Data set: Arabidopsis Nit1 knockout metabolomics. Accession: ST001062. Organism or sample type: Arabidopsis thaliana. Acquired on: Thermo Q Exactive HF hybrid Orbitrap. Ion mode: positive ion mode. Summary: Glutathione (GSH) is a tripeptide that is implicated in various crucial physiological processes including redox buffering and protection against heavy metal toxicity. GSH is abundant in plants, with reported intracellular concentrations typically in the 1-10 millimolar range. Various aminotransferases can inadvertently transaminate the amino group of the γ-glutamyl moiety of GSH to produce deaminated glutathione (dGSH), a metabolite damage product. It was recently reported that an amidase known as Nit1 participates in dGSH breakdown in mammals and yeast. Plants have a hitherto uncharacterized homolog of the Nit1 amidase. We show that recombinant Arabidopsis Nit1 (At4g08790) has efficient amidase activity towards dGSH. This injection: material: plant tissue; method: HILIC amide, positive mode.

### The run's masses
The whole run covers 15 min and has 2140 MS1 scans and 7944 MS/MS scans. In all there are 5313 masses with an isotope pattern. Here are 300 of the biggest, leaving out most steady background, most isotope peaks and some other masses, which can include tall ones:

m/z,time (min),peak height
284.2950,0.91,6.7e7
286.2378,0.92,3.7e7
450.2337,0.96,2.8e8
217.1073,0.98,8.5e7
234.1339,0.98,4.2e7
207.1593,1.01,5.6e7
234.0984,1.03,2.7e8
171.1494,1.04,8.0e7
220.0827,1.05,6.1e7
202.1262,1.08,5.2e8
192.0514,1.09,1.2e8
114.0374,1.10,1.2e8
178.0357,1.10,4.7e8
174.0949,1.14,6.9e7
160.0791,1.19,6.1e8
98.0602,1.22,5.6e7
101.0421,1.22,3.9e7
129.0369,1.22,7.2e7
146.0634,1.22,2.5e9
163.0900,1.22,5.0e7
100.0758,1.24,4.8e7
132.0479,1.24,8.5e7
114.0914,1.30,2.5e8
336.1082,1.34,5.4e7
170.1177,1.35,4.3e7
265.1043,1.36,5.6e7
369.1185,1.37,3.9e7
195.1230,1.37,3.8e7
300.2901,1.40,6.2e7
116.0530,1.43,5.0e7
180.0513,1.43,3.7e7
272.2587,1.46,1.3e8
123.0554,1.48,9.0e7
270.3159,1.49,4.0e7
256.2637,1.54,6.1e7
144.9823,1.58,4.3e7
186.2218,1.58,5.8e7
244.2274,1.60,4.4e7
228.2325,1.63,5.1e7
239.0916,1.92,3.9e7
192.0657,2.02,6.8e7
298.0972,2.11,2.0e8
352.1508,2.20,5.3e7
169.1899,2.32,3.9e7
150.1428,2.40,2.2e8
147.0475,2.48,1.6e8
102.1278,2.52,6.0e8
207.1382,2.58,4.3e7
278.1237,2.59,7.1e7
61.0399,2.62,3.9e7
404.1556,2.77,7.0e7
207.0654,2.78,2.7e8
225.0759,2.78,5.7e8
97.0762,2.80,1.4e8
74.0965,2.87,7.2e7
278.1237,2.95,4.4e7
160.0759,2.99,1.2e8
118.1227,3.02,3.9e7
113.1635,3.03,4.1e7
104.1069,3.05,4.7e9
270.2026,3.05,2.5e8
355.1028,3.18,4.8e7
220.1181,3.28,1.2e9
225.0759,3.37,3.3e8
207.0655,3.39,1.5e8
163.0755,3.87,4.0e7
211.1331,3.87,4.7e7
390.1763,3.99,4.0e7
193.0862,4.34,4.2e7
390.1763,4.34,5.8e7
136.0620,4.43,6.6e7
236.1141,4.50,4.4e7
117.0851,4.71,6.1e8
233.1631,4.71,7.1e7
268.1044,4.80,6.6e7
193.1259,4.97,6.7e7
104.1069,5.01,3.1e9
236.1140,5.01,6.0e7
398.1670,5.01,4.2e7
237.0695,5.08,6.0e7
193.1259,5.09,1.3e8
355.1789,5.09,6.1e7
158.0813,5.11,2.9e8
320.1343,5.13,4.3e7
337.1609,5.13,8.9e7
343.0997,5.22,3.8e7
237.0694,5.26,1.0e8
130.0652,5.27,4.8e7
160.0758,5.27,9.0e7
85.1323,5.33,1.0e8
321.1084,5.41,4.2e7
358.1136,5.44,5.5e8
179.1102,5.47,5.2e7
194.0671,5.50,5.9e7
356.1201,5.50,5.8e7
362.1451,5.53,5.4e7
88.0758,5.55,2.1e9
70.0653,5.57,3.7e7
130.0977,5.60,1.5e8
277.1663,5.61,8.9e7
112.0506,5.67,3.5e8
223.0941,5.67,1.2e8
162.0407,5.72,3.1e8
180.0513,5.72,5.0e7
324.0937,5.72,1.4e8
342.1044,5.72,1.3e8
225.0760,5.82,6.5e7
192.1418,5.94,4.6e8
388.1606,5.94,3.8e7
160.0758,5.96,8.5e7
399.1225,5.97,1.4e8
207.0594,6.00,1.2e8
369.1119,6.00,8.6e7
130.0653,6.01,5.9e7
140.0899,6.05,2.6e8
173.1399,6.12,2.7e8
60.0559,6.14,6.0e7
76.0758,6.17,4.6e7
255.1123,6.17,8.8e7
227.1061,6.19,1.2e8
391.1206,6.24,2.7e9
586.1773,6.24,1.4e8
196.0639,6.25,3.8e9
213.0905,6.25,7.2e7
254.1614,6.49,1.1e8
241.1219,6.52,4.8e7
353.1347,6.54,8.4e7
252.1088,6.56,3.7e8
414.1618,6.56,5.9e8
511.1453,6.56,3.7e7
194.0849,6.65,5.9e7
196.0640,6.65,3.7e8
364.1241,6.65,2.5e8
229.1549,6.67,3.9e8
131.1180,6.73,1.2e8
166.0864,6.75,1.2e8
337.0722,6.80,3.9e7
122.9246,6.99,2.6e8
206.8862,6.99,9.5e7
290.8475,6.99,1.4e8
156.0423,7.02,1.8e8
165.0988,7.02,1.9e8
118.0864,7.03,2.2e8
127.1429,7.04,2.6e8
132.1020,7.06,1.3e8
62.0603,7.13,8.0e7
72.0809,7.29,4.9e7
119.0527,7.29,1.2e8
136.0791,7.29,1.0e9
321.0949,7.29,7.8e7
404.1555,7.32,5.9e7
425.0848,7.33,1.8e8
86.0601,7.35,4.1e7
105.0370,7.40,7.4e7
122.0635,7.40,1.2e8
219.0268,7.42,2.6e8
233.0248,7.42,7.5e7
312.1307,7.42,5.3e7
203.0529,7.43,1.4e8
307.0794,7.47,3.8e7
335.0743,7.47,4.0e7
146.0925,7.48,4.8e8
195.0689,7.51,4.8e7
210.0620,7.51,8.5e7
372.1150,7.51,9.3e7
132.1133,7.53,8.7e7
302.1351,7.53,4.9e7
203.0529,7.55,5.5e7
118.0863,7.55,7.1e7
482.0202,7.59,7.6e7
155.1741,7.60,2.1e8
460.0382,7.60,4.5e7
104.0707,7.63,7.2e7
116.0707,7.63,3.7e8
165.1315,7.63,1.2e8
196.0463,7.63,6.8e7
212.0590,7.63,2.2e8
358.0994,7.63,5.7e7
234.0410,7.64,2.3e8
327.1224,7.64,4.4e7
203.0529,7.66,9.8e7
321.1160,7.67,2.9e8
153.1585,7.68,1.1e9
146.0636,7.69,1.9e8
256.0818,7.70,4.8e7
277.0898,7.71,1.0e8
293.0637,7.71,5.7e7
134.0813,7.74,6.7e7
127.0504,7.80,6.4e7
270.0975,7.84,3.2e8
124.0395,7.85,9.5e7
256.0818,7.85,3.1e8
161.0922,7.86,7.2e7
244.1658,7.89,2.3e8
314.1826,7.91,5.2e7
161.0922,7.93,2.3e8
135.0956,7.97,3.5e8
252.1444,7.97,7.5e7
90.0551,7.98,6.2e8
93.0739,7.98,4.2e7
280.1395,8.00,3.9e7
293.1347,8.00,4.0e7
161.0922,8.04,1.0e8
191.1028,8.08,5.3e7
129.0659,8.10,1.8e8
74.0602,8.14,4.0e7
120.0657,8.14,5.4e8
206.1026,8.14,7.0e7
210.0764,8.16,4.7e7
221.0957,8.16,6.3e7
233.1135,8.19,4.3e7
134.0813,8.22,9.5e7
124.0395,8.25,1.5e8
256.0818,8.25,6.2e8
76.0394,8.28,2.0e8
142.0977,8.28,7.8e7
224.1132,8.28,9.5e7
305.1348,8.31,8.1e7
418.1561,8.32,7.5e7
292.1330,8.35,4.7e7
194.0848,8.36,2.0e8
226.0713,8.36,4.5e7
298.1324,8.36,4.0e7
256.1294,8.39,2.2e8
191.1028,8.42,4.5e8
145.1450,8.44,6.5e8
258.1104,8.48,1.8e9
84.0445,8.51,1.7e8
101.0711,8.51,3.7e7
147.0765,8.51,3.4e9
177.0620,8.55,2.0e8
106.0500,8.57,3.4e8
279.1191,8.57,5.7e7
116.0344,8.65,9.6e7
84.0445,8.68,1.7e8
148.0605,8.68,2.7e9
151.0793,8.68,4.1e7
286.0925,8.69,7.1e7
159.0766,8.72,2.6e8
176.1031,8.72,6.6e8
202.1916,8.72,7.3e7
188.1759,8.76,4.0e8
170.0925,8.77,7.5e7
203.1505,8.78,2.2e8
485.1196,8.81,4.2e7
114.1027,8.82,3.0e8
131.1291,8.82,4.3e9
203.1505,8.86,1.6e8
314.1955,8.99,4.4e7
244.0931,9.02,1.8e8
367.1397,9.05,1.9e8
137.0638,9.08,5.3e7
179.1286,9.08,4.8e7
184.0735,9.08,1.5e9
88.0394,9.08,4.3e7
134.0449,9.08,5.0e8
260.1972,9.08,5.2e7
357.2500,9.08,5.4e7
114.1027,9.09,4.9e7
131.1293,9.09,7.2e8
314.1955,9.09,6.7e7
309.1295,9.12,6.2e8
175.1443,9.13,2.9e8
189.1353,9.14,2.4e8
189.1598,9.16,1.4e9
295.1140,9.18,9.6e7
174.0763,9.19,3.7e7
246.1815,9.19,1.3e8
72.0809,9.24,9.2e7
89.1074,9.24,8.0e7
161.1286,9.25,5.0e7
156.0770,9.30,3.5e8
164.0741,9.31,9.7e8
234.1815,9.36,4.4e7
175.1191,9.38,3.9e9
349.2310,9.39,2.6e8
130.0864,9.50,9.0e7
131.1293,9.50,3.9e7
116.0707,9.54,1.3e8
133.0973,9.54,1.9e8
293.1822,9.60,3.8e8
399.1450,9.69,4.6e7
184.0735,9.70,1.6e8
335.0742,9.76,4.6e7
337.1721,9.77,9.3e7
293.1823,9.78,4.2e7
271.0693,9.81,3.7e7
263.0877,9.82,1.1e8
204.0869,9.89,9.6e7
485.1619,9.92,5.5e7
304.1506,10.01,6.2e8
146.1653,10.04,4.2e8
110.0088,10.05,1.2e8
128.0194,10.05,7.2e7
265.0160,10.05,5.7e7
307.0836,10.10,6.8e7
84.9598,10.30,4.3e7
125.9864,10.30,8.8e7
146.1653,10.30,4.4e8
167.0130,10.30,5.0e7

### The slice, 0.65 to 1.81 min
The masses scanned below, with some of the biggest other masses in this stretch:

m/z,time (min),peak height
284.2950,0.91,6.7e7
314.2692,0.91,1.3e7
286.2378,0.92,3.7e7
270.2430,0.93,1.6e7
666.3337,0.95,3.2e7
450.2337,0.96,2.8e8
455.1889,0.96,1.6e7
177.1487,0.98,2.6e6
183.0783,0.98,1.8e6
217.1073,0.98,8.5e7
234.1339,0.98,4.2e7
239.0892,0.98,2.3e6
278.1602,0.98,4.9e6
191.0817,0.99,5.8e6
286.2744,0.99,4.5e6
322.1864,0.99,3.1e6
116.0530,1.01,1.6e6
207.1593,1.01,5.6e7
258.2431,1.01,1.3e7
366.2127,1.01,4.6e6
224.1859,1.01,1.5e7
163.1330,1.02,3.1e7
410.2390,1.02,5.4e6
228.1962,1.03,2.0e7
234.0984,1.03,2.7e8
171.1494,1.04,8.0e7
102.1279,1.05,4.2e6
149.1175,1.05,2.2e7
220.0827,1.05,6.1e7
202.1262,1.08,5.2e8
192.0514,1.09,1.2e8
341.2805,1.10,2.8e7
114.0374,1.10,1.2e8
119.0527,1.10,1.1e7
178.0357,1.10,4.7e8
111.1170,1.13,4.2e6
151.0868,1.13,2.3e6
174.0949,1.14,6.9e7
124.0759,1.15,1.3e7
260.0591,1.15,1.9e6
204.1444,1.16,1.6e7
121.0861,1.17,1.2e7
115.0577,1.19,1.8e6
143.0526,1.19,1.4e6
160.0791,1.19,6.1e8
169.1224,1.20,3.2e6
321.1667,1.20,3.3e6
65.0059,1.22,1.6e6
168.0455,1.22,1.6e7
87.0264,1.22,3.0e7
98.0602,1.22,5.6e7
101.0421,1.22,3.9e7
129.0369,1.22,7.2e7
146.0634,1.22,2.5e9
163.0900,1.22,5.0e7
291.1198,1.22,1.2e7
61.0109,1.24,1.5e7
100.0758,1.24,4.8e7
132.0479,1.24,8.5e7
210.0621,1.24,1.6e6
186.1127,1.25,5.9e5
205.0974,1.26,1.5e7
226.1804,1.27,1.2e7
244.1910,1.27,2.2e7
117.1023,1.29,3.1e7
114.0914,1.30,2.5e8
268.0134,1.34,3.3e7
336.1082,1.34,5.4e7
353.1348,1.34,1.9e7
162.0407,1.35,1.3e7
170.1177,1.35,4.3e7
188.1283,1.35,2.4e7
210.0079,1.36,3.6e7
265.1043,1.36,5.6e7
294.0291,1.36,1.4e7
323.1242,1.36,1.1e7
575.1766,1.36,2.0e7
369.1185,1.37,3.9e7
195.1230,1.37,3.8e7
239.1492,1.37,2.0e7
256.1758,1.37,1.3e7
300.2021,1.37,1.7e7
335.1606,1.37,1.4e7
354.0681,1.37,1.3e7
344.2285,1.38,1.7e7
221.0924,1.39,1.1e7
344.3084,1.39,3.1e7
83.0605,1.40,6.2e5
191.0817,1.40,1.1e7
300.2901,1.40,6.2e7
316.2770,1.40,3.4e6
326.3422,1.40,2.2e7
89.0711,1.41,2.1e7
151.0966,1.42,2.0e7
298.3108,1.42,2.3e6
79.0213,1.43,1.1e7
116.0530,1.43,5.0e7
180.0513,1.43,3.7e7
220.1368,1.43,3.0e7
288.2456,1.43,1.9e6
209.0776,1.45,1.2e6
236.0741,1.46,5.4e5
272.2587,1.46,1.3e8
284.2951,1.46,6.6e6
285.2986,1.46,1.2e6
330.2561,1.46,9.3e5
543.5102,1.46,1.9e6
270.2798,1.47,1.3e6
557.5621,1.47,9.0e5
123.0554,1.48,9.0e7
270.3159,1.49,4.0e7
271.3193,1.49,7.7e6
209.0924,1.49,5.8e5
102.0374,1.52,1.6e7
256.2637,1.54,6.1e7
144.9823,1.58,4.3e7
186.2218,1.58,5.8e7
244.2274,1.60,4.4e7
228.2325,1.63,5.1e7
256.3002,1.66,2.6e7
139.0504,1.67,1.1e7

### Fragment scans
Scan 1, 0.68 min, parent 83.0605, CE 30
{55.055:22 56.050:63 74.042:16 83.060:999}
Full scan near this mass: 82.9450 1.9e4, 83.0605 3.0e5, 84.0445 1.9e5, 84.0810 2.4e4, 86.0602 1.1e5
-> Likely formula C4H6N2 ([M+H]+, ion C4H7N2+). Estimated probability 0.94.
Peak formulas, by exact mass:
56.050 C3H6N+ (HCN lost)
83.060 precursor
Structure candidates for C4H6N2 [M+H]+, most likely first:
Fomepizole, Cc1cn[nH]c1 (0.34)
1-Methylimidazole, Cn1ccnc1 (0.04)
4-methylimidazole, Cc1cnc[nH]1 (0.04)
not listed (0.58)

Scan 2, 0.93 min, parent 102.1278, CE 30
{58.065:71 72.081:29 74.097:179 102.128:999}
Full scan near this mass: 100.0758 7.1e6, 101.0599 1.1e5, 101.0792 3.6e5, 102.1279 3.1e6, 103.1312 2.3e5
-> Likely formula C6H15N ([M+H]+, ion C6H16N+). Estimated probability 0.92.
Peak formulas, by exact mass:
58.065 C3H8N+ (C3H8 lost)
72.081 C4H10N+ (C2H6 lost)
74.097 C4H12N+ (C2H4 lost)
102.128 precursor
Structure candidates for C6H15N [M+H]+, most likely first:
Triethylamine, CCN(CC)CC (0.45)
not listed (0.55)

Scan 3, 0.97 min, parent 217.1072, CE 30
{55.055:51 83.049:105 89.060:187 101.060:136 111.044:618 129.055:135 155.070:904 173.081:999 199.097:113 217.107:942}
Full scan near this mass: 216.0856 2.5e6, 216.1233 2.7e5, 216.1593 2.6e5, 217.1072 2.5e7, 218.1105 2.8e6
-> The ion is C10H17O5+. Estimated probability 0.99.
Peak formulas, by exact mass:
55.055 C4H7+
83.049 C5H7O+
89.060 C4H9O2+
101.060 C5H9O2+
111.044 C6H7O2+
129.055 C6H9O3+ (C4H8O2 lost)
155.070 C8H11O3+ (C2H6O2 lost)
173.081 C8H13O4+ (C2H4O lost)
199.097 C10H15O4+ (H2O lost)
217.107 precursor

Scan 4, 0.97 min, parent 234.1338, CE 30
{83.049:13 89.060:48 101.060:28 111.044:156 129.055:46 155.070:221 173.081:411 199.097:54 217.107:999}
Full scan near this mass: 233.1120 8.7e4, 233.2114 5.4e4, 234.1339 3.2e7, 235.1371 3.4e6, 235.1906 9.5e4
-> Comes out with scan 3, and together they fit one molecule, C10H16O5, as [M+H]+ there and [M+NH4]+ here. That would make the ion C10H20NO5+.
Peak formulas, by exact mass:
89.060 C4H9O2+
111.044 C6H7O2+
129.055 C6H9O3+
155.070 C8H11O3+
173.081 C8H13O4+ (C2H7NO lost)
199.097 C10H15O4+ (H2O + NH3 lost)
217.107 C10H17O5+ (NH3 lost)

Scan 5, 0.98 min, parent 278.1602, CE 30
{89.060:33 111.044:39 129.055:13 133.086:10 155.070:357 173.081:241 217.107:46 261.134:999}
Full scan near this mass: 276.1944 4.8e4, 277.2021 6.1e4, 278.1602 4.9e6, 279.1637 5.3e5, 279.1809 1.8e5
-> The ion is C12H24NO6+. Estimated probability 1.00.
Peak formulas, by exact mass:
173.081 C8H13O4+
217.107 C10H17O5+ (C2H7NO lost)
261.134 C12H21O6+ (NH3 lost)

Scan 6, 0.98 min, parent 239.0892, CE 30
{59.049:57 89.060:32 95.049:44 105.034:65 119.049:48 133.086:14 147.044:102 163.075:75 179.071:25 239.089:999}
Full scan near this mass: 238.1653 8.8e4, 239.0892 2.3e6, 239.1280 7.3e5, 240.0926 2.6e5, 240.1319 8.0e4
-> Comes out with scan 3, and together they fit one molecule, C10H16O5, as [M+H]+ there and [M+Na]+ here. So this ion is probably C10H16NaO5+.
Peak formulas, by exact mass:
59.049 C3H7O+
89.060 C4H9O2+
95.049 C6H7O+
105.034 C7H5O+
119.049 C8H7O+
133.086 C6H13O3+
147.044 C9H7O2+
163.075 C10H11O2+
179.071 C10H11O3+
239.089 precursor

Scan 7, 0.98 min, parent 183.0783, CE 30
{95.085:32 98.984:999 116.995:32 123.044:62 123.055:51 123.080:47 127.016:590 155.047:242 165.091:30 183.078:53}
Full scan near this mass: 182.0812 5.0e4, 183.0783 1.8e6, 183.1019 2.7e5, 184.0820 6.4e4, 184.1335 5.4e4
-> [M+H]+ of C6H15O4P: Triethyl phosphate, CCOP(=O)(OCC)OCC. Estimated probability 0.97.
Peak formulas, by exact mass:
98.984 H4O4P+ (C6H12 lost)
127.016 C2H8O4P+ (C4H8 lost)
155.047 C4H12O4P+ (C2H4 lost)
183.078 precursor
Structure candidates for C6H15O4P [M+H]+, most likely first:
Triethyl phosphate, CCOP(=O)(OCC)OCC (0.97)
not listed (0.03)

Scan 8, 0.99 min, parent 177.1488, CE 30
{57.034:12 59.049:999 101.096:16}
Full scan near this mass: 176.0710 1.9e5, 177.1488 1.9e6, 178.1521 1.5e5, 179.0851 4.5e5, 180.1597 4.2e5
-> Likely formula C9H20O3 ([M+H]+, ion C9H21O3+). Estimated probability 0.98.
Peak formulas, by exact mass:
59.049 C3H7O+

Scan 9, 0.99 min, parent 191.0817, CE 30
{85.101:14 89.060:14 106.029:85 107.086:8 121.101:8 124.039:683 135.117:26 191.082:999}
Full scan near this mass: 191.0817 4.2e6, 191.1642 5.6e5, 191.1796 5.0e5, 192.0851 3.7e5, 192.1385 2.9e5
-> Likely formula C10H10N2O2 ([M+H]+, ion C10H11N2O2+). Estimated probability 0.84.
Peak formulas, by exact mass:
106.029 C6H4NO+ (C4H7NO lost)
124.039 C6H6NO2+ (C4H5N lost)
191.082 precursor
Structure candidates for C10H10N2O2 [M+H]+, most likely first:
N#CCCCOC(=O)c1cccnc1 (in silico) (0.18)
not listed (0.82)

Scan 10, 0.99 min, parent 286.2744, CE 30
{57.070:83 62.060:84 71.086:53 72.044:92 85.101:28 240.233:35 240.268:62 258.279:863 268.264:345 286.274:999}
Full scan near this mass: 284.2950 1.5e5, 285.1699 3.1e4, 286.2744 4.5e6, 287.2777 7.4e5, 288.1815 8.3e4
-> Likely formula C17H35NO2 ([M+H]+, ion C17H36NO2+). Estimated probability 0.94.
Peak formulas, by exact mass:
57.070 C4H9+
62.060 C2H8NO+
71.086 C5H11+
72.044 C3H6NO+
240.233 C15H30NO+ (C2H6O lost)
240.268 C16H34N+ (CH2O2 lost)
258.279 C16H36NO+ (CO lost)
268.264 C17H34NO+ (H2O lost)
286.274 precursor

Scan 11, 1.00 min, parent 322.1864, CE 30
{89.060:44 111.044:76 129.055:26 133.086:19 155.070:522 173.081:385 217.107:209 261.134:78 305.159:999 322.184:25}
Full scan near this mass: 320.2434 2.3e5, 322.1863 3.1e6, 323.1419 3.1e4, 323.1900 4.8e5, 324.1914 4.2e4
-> The ion is C14H28NO7+. Estimated probability 1.00.
Peak formulas, by exact mass:
89.060 C4H9O2+
111.044 C6H7O2+
155.070 C8H11O3+
173.081 C8H13O4+
217.107 C10H17O5+
261.134 C12H21O6+ (C2H7NO lost)
305.159 C14H25O7+ (NH3 lost)
322.184 precursor

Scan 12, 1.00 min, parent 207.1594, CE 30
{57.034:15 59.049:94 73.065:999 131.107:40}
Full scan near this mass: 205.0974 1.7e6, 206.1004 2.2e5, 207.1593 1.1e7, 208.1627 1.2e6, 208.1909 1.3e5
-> Likely formula C10H22O4 ([M+H]+, ion C10H23O4+). Estimated probability 0.99. Class: Organooxygen compounds.
Peak formulas, by exact mass:
59.049 C3H7O+
73.065 C4H9O+
Structure candidates for C10H22O4 [M+H]+, most likely first:
COCC(C)OCC(C)OCC(C)O (0.44)
2-[2-(2-methoxypropoxy)propoxy]propan-1-ol, COC(C)COC(C)COC(C)CO (0.04)
not listed (0.52)

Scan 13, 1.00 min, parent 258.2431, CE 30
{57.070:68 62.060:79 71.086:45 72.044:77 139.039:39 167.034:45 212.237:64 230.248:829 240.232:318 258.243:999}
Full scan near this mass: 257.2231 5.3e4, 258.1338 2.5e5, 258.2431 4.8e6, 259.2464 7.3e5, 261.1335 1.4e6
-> Likely formula C15H31NO2 ([M+H]+, ion C15H32NO2+). Estimated probability 0.93. Class: Carboxylic acids and derivatives.
Peak formulas, by exact mass:
57.070 C4H9+
62.060 C2H8NO+
71.086 C5H11+
72.044 C3H6NO+
212.237 C14H30N+ (CH2O2 lost)
230.248 C14H32NO+ (CO lost)
240.232 C15H30NO+ (H2O lost)
258.243 precursor
Structure candidates for C15H31NO2 [M+H]+, most likely first:
CCCCCCCCCCCCN(C=O)CCO (in silico) (0.20)
not listed (0.80)

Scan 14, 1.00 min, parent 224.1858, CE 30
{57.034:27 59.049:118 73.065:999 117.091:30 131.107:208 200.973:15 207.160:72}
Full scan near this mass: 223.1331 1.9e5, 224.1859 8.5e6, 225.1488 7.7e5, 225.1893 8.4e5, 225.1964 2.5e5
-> Elutes with scan 12, and the two masses fit one molecule, C10H22O4, as [M+H]+ there and [M+NH4]+ here. That would make the ion C10H26NO4+.
Peak formulas, by exact mass:
59.049 C3H7O+
73.065 C4H9O+
131.107 C7H15O2+
207.160 C10H23O4+ (NH3 lost)
Structure candidates for C10H22O4 [M+NH4]+, most likely first:
COCC(C)OCC(C)OCC(C)O (0.25)
not listed (0.75)

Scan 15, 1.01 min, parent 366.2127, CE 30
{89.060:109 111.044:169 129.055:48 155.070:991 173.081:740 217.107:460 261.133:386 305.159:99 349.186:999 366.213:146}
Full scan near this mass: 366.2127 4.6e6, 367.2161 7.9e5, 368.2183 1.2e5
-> Likely formula C16H28O8 ([M+NH4]+, ion C16H32NO8+). Estimated probability 0.98.
Peak formulas, by exact mass:
89.060 C4H9O2+
111.044 C6H7O2+
129.055 C6H9O3+
155.070 C8H11O3+
173.081 C8H13O4+
217.107 C10H17O5+
261.133 C12H21O6+
305.159 C14H25O7+ (C2H7NO lost)
349.186 C16H29O8+ (NH3 lost)
366.213 precursor

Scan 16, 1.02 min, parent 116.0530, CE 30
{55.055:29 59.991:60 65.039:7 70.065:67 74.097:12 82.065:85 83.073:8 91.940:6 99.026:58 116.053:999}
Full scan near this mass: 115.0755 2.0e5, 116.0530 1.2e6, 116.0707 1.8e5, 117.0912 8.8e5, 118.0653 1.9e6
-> The ion is C5H10NS+. Estimated probability 1.00.
Peak formulas, by exact mass:
55.055 C4H7+ (CH3NS lost)
59.991 CH2NS+ (C4H8 lost)
65.039 C5H5+
70.065 C4H8N+ (CH2S lost)
82.065 C5H8N+ (H2S lost)
99.026 C5H7S+ (NH3 lost)
116.053 precursor

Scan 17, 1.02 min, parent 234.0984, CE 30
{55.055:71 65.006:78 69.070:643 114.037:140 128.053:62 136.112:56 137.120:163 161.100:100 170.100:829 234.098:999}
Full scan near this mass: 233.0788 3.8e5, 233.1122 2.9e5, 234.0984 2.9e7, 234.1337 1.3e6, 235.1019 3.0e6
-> The ion is C10H20NOS2+. Estimated probability 1.00.
Peak formulas, by exact mass:
55.055 C4H7+
65.006 CH5OS+
69.070 C5H9+
114.037 C5H8NS+
128.053 C6H10NS+
136.112 C9H14N+
161.100 C8H17OS+ (C2H3NS lost)
170.100 C9H16NS+ (CH4OS lost)
234.098 precursor

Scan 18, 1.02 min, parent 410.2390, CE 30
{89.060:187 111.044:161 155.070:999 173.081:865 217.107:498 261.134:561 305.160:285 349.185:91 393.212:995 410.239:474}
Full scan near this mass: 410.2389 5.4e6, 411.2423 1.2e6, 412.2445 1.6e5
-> Likely formula C18H32O9 ([M+NH4]+, ion C18H36NO9+). Estimated probability 0.88.
Peak formulas, by exact mass:
89.060 C4H9O2+
111.044 C6H7O2+
155.070 C8H11O3+
173.081 C8H13O4+
217.107 C10H17O5+
261.134 C12H21O6+
305.160 C14H25O7+
349.185 C16H29O8+ (C2H7NO lost)
393.212 C18H33O9+ (NH3 lost)
410.239 precursor
Structure candidates for C18H32O9 [M+NH4]+, most likely first:
O=C1CCCCC(=O)OCCOCCOCCOCCOCCOCCO1 (in silico) (0.12)
not listed (0.88)

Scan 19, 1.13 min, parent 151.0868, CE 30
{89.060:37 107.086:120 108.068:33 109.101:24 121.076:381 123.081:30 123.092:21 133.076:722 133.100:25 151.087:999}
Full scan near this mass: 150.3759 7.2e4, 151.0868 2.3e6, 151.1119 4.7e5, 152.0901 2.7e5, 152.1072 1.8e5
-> The ion is C8H11N2O+. Estimated probability 1.00.
Peak formulas, by exact mass:
121.076 C7H9N2+ (CH2O lost)
133.076 C8H9N2+ (H2O lost)
151.087 precursor

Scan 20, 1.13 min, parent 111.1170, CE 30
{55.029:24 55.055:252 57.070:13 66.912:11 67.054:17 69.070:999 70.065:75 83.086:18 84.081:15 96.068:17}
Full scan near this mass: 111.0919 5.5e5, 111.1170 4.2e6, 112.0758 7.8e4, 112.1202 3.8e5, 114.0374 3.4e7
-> The ion is C8H15+. Estimated probability 1.00.
Peak formulas, by exact mass:
55.055 C4H7+ (C4H8 lost)
69.070 C5H9+ (C3H6 lost)

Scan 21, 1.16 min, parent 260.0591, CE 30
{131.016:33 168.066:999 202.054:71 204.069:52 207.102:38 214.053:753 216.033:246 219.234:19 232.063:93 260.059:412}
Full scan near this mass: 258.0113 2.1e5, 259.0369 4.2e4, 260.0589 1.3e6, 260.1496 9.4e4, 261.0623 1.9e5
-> The ion is C10H14NO5S+. Estimated probability 0.98. Class: Carboxylic acids and derivatives.
Peak formulas, by exact mass:
168.066 C8H10NO3+ (C2H4O2S lost)
202.054 C8H12NO3S+ (C2H2O2 lost)
204.069 C8H14NO3S+ (C2O2 lost)
214.053 C9H12NO3S+ (CH2O2 lost)
216.033 C8H10NO4S+ (C2H4O lost)
232.063 C9H14NO4S+ (CO lost)
260.059 precursor

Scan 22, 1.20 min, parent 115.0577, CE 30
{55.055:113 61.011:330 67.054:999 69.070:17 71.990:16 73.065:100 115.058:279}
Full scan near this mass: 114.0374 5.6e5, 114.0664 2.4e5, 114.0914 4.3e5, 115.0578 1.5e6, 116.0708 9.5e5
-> The ion is C6H11S+. Estimated probability 0.99.
Peak formulas, by exact mass:
55.055 C4H7+ (C2H4S lost)
61.011 C2H5S+ (C4H6 lost)
67.054 C5H7+ (CH4S lost)
115.058 precursor

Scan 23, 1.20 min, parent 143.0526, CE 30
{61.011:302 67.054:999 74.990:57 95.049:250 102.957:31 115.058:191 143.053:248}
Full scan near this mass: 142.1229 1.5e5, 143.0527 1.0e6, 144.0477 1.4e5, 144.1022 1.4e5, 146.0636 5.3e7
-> The ion is C7H11OS+. Estimated probability 1.00.
Peak formulas, by exact mass:
61.011 C2H5S+ (C5H6O lost)
67.054 C5H7+ (C2H4OS lost)
74.990 C2H3OS+ (C5H8 lost)
95.049 C6H7O+ (CH4S lost)
115.058 C6H11S+ (CO lost)
143.053 precursor
Structure candidates for C7H12O2S [M+H-H2O]+, most likely first:
S-methyl 1-hydroxycyclopentane-1-carbothioate, CSC(=O)C1(O)CCCC1 (0.13)
not listed (0.87)

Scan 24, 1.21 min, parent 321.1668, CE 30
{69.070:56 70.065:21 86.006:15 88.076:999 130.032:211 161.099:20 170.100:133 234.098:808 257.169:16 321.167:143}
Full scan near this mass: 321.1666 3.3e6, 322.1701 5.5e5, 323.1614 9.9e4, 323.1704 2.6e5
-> Likely formula C14H28N2O2S2 ([M+H]+, ion C14H29N2O2S2+). Estimated probability 0.96.
Peak formulas, by exact mass:
69.070 C5H9+
88.076 C4H10NO+
130.032 C5H8NOS+
170.100 C9H16NS+
234.098 C10H20NOS2+ (C4H9NO lost)
321.167 precursor

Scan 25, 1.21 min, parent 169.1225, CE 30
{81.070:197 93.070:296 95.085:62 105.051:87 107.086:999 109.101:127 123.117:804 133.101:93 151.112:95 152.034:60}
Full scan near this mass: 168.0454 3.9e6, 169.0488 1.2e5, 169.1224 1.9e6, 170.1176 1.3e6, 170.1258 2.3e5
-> Likely formula C10H16O2 ([M+H]+, ion C10H17O2+). Estimated probability 0.95.
Peak formulas, by exact mass:
81.070 C6H9+ (C4H8O2 lost)
93.070 C7H9+ (C3H8O2 lost)
95.085 C7H11+ (C3H6O2 lost)
107.086 C8H11+ (C2H6O2 lost)
109.101 C8H13+ (C2H4O2 lost)
123.117 C9H15+ (CH2O2 lost)
133.101 C10H13+ (2 H2O lost)
151.112 C10H15O+ (H2O lost)

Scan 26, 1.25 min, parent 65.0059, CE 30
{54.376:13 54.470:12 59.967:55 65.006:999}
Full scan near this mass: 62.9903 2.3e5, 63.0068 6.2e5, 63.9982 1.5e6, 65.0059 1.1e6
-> The ion is CH5OS+. May be an in-source fragment.

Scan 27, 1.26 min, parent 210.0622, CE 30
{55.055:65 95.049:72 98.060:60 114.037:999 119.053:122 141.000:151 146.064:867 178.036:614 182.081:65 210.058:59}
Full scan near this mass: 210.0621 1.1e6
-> Likely formula C7H15NO2S2 ([M+H]+, ion C7H16NO2S2+). Estimated probability 0.88.
Peak formulas, by exact mass:
55.055 C4H7+
95.049 C6H7O+
98.060 C5H8NO+
114.037 C5H8NS+
119.053 C5H11OS+ (C2H5NOS lost)
146.064 C6H12NOS+ (CH4OS lost)
178.036 C6H12NOS2+ (CH4O lost)

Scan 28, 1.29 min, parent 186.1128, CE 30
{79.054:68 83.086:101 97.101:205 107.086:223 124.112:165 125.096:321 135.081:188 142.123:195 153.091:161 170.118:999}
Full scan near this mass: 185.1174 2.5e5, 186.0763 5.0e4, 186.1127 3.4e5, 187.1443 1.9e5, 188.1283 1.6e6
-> The ion is C9H16NO3+. A better scan would help confirm this.

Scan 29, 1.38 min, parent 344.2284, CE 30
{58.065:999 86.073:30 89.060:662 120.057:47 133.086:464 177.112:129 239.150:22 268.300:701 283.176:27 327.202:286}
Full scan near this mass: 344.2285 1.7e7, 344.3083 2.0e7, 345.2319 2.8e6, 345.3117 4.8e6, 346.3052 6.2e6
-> The ion is C14H34NO8+. Estimated probability 0.95.
Peak formulas, by exact mass:
89.060 C4H9O2+
133.086 C6H13O3+
177.112 C8H17O4+
327.202 C14H31O8+ (NH3 lost)

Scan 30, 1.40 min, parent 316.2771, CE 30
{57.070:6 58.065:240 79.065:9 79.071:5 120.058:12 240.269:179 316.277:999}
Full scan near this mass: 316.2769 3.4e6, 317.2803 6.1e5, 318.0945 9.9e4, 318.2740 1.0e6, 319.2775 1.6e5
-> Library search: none. Tentative formulas, best first: C19H39ClN+, score 0.37. Low-mass fragments fit 58.065 C3H8N+.

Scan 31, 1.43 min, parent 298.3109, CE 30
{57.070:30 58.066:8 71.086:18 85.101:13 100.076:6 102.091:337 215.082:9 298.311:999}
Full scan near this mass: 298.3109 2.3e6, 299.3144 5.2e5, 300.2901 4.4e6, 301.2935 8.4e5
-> Likely formula C19H39NO ([M+H]+, ion C19H40NO+). Estimated probability 0.95.
Peak formulas, by exact mass:
57.070 C4H9+
71.086 C5H11+
102.091 C5H12NO+
298.311 precursor
Structure candidates for C19H39NO [M+H]+, most likely first:
3-methyl-N-tetradecylbutanamide, CCCCCCCCCCCCCCNC(=O)CC(C)C (0.48)
N-tetradecylpentanamide, CCCCCCCCCCCCCCNC(=O)CCCC (0.04)
not listed (0.48)

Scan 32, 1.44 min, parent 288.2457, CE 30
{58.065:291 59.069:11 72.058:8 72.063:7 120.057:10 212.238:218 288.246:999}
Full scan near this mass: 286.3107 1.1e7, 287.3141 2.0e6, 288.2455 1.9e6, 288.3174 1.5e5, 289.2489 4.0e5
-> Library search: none. Tentative formulas, best first: C17H35ClN+, score 0.35. Low-mass fragments fit 58.065 C3H8N+.

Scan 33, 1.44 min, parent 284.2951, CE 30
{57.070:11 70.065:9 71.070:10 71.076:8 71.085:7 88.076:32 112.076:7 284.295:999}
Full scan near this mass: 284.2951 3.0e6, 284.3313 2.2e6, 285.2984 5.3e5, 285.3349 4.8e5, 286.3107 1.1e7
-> Likely formula C18H37NO ([M+H]+, ion C18H38NO+). Estimated probability 0.90.
Peak formulas, by exact mass:
57.070 C4H9+
70.065 C4H8N+
71.085 C5H11+
88.076 C4H10NO+
284.295 precursor
Structure candidates for C18H37NO [M+H]+, most likely first:
4-tetradecylmorpholine, CCCCCCCCCCCCCCN1CCOCC1 (0.43)
not listed (0.57)

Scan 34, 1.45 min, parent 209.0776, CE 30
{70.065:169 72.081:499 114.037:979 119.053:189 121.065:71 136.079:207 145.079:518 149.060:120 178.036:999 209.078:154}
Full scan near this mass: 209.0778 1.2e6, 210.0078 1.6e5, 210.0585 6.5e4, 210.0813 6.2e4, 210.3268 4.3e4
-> Likely formula C7H16N2OS2 ([M+H]+, ion C7H17N2OS2+). Estimated probability 0.93. Class: Thioureas.
Peak formulas, by exact mass:
70.065 C4H8N+
72.081 C4H10N+
114.037 C5H8NS+
119.053 C5H11OS+ (C2H6N2S lost)
136.079 C5H14NOS+ (C2H3NS lost)
145.079 C6H13N2S+ (CH4OS lost)
178.036 C6H12NOS2+ (CH5N lost)
209.078 precursor

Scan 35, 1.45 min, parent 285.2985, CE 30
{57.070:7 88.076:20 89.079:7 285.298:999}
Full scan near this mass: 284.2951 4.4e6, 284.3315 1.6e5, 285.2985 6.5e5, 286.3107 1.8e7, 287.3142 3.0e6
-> Likely formula C18H37NO ([M+H]+, ion C18H38NO+). What was isolated is the M+1 isotope of that ion. Estimated probability 0.85.

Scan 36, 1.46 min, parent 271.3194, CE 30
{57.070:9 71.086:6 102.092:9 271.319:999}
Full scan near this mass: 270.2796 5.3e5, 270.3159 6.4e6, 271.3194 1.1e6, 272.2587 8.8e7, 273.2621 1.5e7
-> The ion is C18H40N+. Estimated probability 0.97. Class: Organonitrogen compounds. What was isolated is the M+1 isotope of that ion.

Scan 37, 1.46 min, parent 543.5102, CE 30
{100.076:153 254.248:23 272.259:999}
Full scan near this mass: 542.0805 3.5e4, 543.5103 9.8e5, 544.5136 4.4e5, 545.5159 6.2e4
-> Ion formula probably C32H67N2O4+. Estimated probability 0.67.
Peak formulas, by exact mass:
100.076 C5H10NO+
272.259 C16H34NO2+

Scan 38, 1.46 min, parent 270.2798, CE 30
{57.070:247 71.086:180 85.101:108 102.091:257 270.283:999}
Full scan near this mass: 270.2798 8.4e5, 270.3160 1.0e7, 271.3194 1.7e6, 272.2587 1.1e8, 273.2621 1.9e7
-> The ion is C17H36NO+. May be an in-source fragment. Estimated probability 1.00.
Peak formulas, by exact mass:
57.070 C4H9+
71.086 C5H11+
85.101 C6H13+
102.091 C5H12NO+

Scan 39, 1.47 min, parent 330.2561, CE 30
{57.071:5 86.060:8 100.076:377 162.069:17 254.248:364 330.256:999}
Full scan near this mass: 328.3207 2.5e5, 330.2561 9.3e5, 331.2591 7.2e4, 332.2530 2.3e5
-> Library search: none. Tentative formulas, best first: C19H37ClNO+, score 0.10. Low-mass fragments fit 100.076 C5H10NO+.

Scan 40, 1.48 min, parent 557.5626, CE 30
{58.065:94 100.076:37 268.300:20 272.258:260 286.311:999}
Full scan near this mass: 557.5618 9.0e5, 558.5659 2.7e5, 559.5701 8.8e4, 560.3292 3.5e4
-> Level 4: C34H72N2O3 | [M+H]+.
Peak formulas, by exact mass:
58.065 C3H8N+
272.258 C16H34NO2+
286.311 C18H40NO+

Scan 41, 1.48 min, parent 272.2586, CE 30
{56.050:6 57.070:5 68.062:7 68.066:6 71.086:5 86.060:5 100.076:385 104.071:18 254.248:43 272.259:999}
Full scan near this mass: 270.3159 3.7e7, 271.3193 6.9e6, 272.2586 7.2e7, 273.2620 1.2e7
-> The ion is C16H34NO2+. Estimated probability 1.00.
Peak formulas, by exact mass:
100.076 C5H10NO+
104.071 C4H10NO2+
254.248 C16H32NO+ (H2O lost)
272.259 precursor

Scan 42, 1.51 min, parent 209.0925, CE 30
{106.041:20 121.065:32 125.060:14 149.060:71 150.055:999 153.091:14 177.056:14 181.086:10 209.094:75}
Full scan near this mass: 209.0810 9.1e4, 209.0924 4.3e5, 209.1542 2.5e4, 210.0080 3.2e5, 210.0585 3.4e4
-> Ion formula probably C10H13N2O3+. Estimated probability 0.65.
Peak formulas, by exact mass:
149.060 C9H9O2+ (CH4N2O lost)
150.055 C8H8NO2+ (C2H5NO lost)
209.094 precursor

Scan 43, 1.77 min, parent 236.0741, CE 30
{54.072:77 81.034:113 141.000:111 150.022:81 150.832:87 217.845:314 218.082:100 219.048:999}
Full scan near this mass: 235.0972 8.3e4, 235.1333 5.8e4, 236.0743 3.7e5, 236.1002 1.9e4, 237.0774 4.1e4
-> The ion is C12H14NO2S+. A better scan would help confirm this. Estimated probability 0.98.
Peak formulas, by exact mass:
81.034 C5H5O+
141.000 C6H5O2S+ (C6H9N lost)
219.048 C12H11O2S+ (NH3 lost)

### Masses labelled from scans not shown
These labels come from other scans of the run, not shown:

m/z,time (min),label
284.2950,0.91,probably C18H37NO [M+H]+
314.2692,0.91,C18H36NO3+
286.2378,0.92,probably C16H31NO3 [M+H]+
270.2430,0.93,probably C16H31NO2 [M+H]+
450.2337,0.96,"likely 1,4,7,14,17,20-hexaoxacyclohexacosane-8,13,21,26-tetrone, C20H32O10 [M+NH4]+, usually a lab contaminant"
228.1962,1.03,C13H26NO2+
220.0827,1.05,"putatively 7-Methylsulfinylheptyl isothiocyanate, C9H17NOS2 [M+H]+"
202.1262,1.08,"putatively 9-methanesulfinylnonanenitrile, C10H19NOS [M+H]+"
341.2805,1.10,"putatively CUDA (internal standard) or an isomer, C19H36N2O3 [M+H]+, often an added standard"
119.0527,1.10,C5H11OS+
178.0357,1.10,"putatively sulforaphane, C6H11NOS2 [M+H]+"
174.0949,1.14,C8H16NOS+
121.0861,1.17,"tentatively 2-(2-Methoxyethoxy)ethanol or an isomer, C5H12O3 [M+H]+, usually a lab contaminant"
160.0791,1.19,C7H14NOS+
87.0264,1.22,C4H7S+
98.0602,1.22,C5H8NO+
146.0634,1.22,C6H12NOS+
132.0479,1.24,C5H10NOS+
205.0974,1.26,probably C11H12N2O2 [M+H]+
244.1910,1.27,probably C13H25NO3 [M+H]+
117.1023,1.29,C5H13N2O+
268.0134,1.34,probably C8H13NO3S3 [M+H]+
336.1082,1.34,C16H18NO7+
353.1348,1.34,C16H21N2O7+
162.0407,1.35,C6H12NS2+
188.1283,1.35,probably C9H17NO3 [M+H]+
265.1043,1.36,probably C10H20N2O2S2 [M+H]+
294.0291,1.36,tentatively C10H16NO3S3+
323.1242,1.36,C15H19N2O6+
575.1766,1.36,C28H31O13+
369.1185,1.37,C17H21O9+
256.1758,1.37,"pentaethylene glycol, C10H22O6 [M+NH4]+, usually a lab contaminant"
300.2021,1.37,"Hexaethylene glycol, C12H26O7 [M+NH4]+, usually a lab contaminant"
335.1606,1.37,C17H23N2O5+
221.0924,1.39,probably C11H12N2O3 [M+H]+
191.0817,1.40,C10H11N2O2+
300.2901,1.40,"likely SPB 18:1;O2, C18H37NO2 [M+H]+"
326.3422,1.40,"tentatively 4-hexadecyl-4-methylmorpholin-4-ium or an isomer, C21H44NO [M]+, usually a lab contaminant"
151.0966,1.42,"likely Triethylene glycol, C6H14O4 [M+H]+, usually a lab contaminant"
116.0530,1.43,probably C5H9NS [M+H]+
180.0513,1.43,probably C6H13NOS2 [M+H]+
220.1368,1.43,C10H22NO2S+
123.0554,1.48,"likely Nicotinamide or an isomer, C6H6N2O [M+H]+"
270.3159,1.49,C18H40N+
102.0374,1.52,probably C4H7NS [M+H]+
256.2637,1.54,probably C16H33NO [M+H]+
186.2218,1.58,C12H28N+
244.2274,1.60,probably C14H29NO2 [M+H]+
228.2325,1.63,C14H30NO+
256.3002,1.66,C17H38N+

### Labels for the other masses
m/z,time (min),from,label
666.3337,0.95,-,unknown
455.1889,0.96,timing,"probably [M+Na]+ of the molecule that gives 450.2337 (C20H32O10), usually a lab contaminant"
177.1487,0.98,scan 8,probably C9H20O3 [M+H]+
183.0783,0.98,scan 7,"Triethyl phosphate, C6H15O4P [M+H]+, usually a lab contaminant"
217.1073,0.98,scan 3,"C10H17O5+, which with 239.0892 and 234.1339 fits [M+H]+ of C10H16O5"
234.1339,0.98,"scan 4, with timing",probably [M+NH4]+ of the molecule that gives 217.1073 (C10H16O5)
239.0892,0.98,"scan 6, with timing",probably [M+Na]+ of the molecule that gives 217.1073 (C10H16O5)
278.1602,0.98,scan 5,C12H24NO6+
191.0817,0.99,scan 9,probably C10H10N2O2 [M+H]+
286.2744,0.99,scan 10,probably C17H35NO2 [M+H]+
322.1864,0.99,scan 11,C14H28NO7+
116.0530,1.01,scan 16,C5H10NS+
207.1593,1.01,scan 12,probably C10H22O4 [M+H]+
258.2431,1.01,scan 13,probably C15H31NO2 [M+H]+
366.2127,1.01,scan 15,"probably C16H28O8 [M+NH4]+, in a PEG-type series, so probably a contaminant"
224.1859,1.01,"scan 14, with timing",probably [M+NH4]+ of the molecule that gives 207.1593 (C10H22O4)
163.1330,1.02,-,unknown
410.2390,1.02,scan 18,"probably C18H32O9 [M+NH4]+, in a PEG-type series, so probably a contaminant"
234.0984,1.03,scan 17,C10H20NOS2+
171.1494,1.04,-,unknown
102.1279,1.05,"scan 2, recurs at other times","probably C6H15N [M+H]+ (perhaps background, or a peak's tail)"
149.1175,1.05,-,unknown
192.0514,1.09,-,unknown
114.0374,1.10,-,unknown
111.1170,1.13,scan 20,C8H15+
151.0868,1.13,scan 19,C8H11N2O+
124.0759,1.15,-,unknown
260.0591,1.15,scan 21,C10H14NO5S+
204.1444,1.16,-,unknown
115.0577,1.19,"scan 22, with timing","C6H11S+, probably an in-source fragment of the molecule that gives 143.0526 (C7H11OS+)"
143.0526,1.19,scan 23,C7H11OS+
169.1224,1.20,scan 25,probably C10H16O2 [M+H]+
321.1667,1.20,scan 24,probably C14H28N2O2S2 [M+H]+
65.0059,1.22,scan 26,probably CH5OS+
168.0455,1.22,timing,probably [M+Na]+ of the molecule that gives 146.0634 (C6H11NOS)
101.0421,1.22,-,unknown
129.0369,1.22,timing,probably [M+H-NH3]+ of the molecule that gives 146.0634 (C6H11NOS)
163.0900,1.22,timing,probably [M+NH4]+ of the molecule that gives 146.0634 (C6H11NOS)
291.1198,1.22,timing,probably [2M+H]+ of the molecule that gives 146.0634 (C6H11NOS)
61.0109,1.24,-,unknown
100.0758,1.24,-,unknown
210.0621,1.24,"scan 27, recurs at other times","probably C7H15NO2S2 [M+H]+ (perhaps background, or a peak's tail)"
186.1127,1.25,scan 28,probably C9H16NO3+
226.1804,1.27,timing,probably [M+H-H2O]+ of the molecule that gives 244.1910 (C13H25NO3)
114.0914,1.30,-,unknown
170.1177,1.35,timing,probably [M+H-H2O]+ of the molecule that gives 188.1283 (C9H17NO3)
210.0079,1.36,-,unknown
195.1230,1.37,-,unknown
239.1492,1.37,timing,"probably [M+H]+ of the molecule that gives 256.1758 (pentaethylene glycol), usually a lab contaminant"
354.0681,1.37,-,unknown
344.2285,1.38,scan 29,"C14H34NO8+, in a PEG-type series, so probably a contaminant"
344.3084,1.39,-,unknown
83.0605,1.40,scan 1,probably C4H6N2 [M+H]+
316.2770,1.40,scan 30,unknown
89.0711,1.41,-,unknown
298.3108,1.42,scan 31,probably C19H39NO [M+H]+
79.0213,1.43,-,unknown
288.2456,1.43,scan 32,unknown
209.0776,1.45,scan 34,probably C7H16N2OS2 [M+H]+
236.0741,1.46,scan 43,probably C12H14NO2S+
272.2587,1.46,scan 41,C16H34NO2+
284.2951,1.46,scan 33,probably C18H37NO [M+H]+
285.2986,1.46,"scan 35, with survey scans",probably an isotope peak of 284.2951
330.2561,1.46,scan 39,unknown
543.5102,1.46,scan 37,tentatively C32H67N2O4+
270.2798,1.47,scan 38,C17H36NO+
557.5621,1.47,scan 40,probably C34H72N2O3 [M+H]+
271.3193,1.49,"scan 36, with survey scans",probably an isotope peak of 270.3159
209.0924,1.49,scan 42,tentatively C10H13N2O3+
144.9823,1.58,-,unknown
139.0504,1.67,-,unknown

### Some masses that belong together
- At 0.96 min, 2 masses probably come from one molecule, likely 1,4,7,14,17,20-hexaoxacyclohexacosane-8,13,21,26-tetrone (C20H32O10), usually a lab contaminant: 450.2337 [M+NH4]+ and 455.1889 [M+Na]+.
- At 0.98 min, 3 masses probably come from one molecule, C10H16O5: 217.1073 [M+H]+, 239.0892 [M+Na]+ and 234.1339 [M+NH4]+.
- At 1.01 min, 2 masses probably come from one molecule, C10H22O4: 207.1593 [M+H]+ and 224.1859 [M+NH4]+.
- At 1.22 min, 5 masses probably come from one molecule, C6H11NOS: 146.0634 [M+H]+, 168.0455 [M+Na]+, 163.0900 [M+NH4]+, 291.1198 [2M+H]+ and 129.0369 [M+H-NH3]+.
- At 1.27 min, 2 masses probably come from one molecule, C13H25NO3: 244.1910 [M+H]+ and 226.1804 [M+H-H2O]+.
- At 1.35 min, 2 masses probably come from one molecule, C9H17NO3: 188.1283 [M+H]+ and 170.1177 [M+H-H2O]+.
- At 1.37 min, 2 masses probably come from one molecule, pentaethylene glycol (C10H22O6), usually a lab contaminant: 256.1758 [M+NH4]+ and 239.1492 [M+H]+.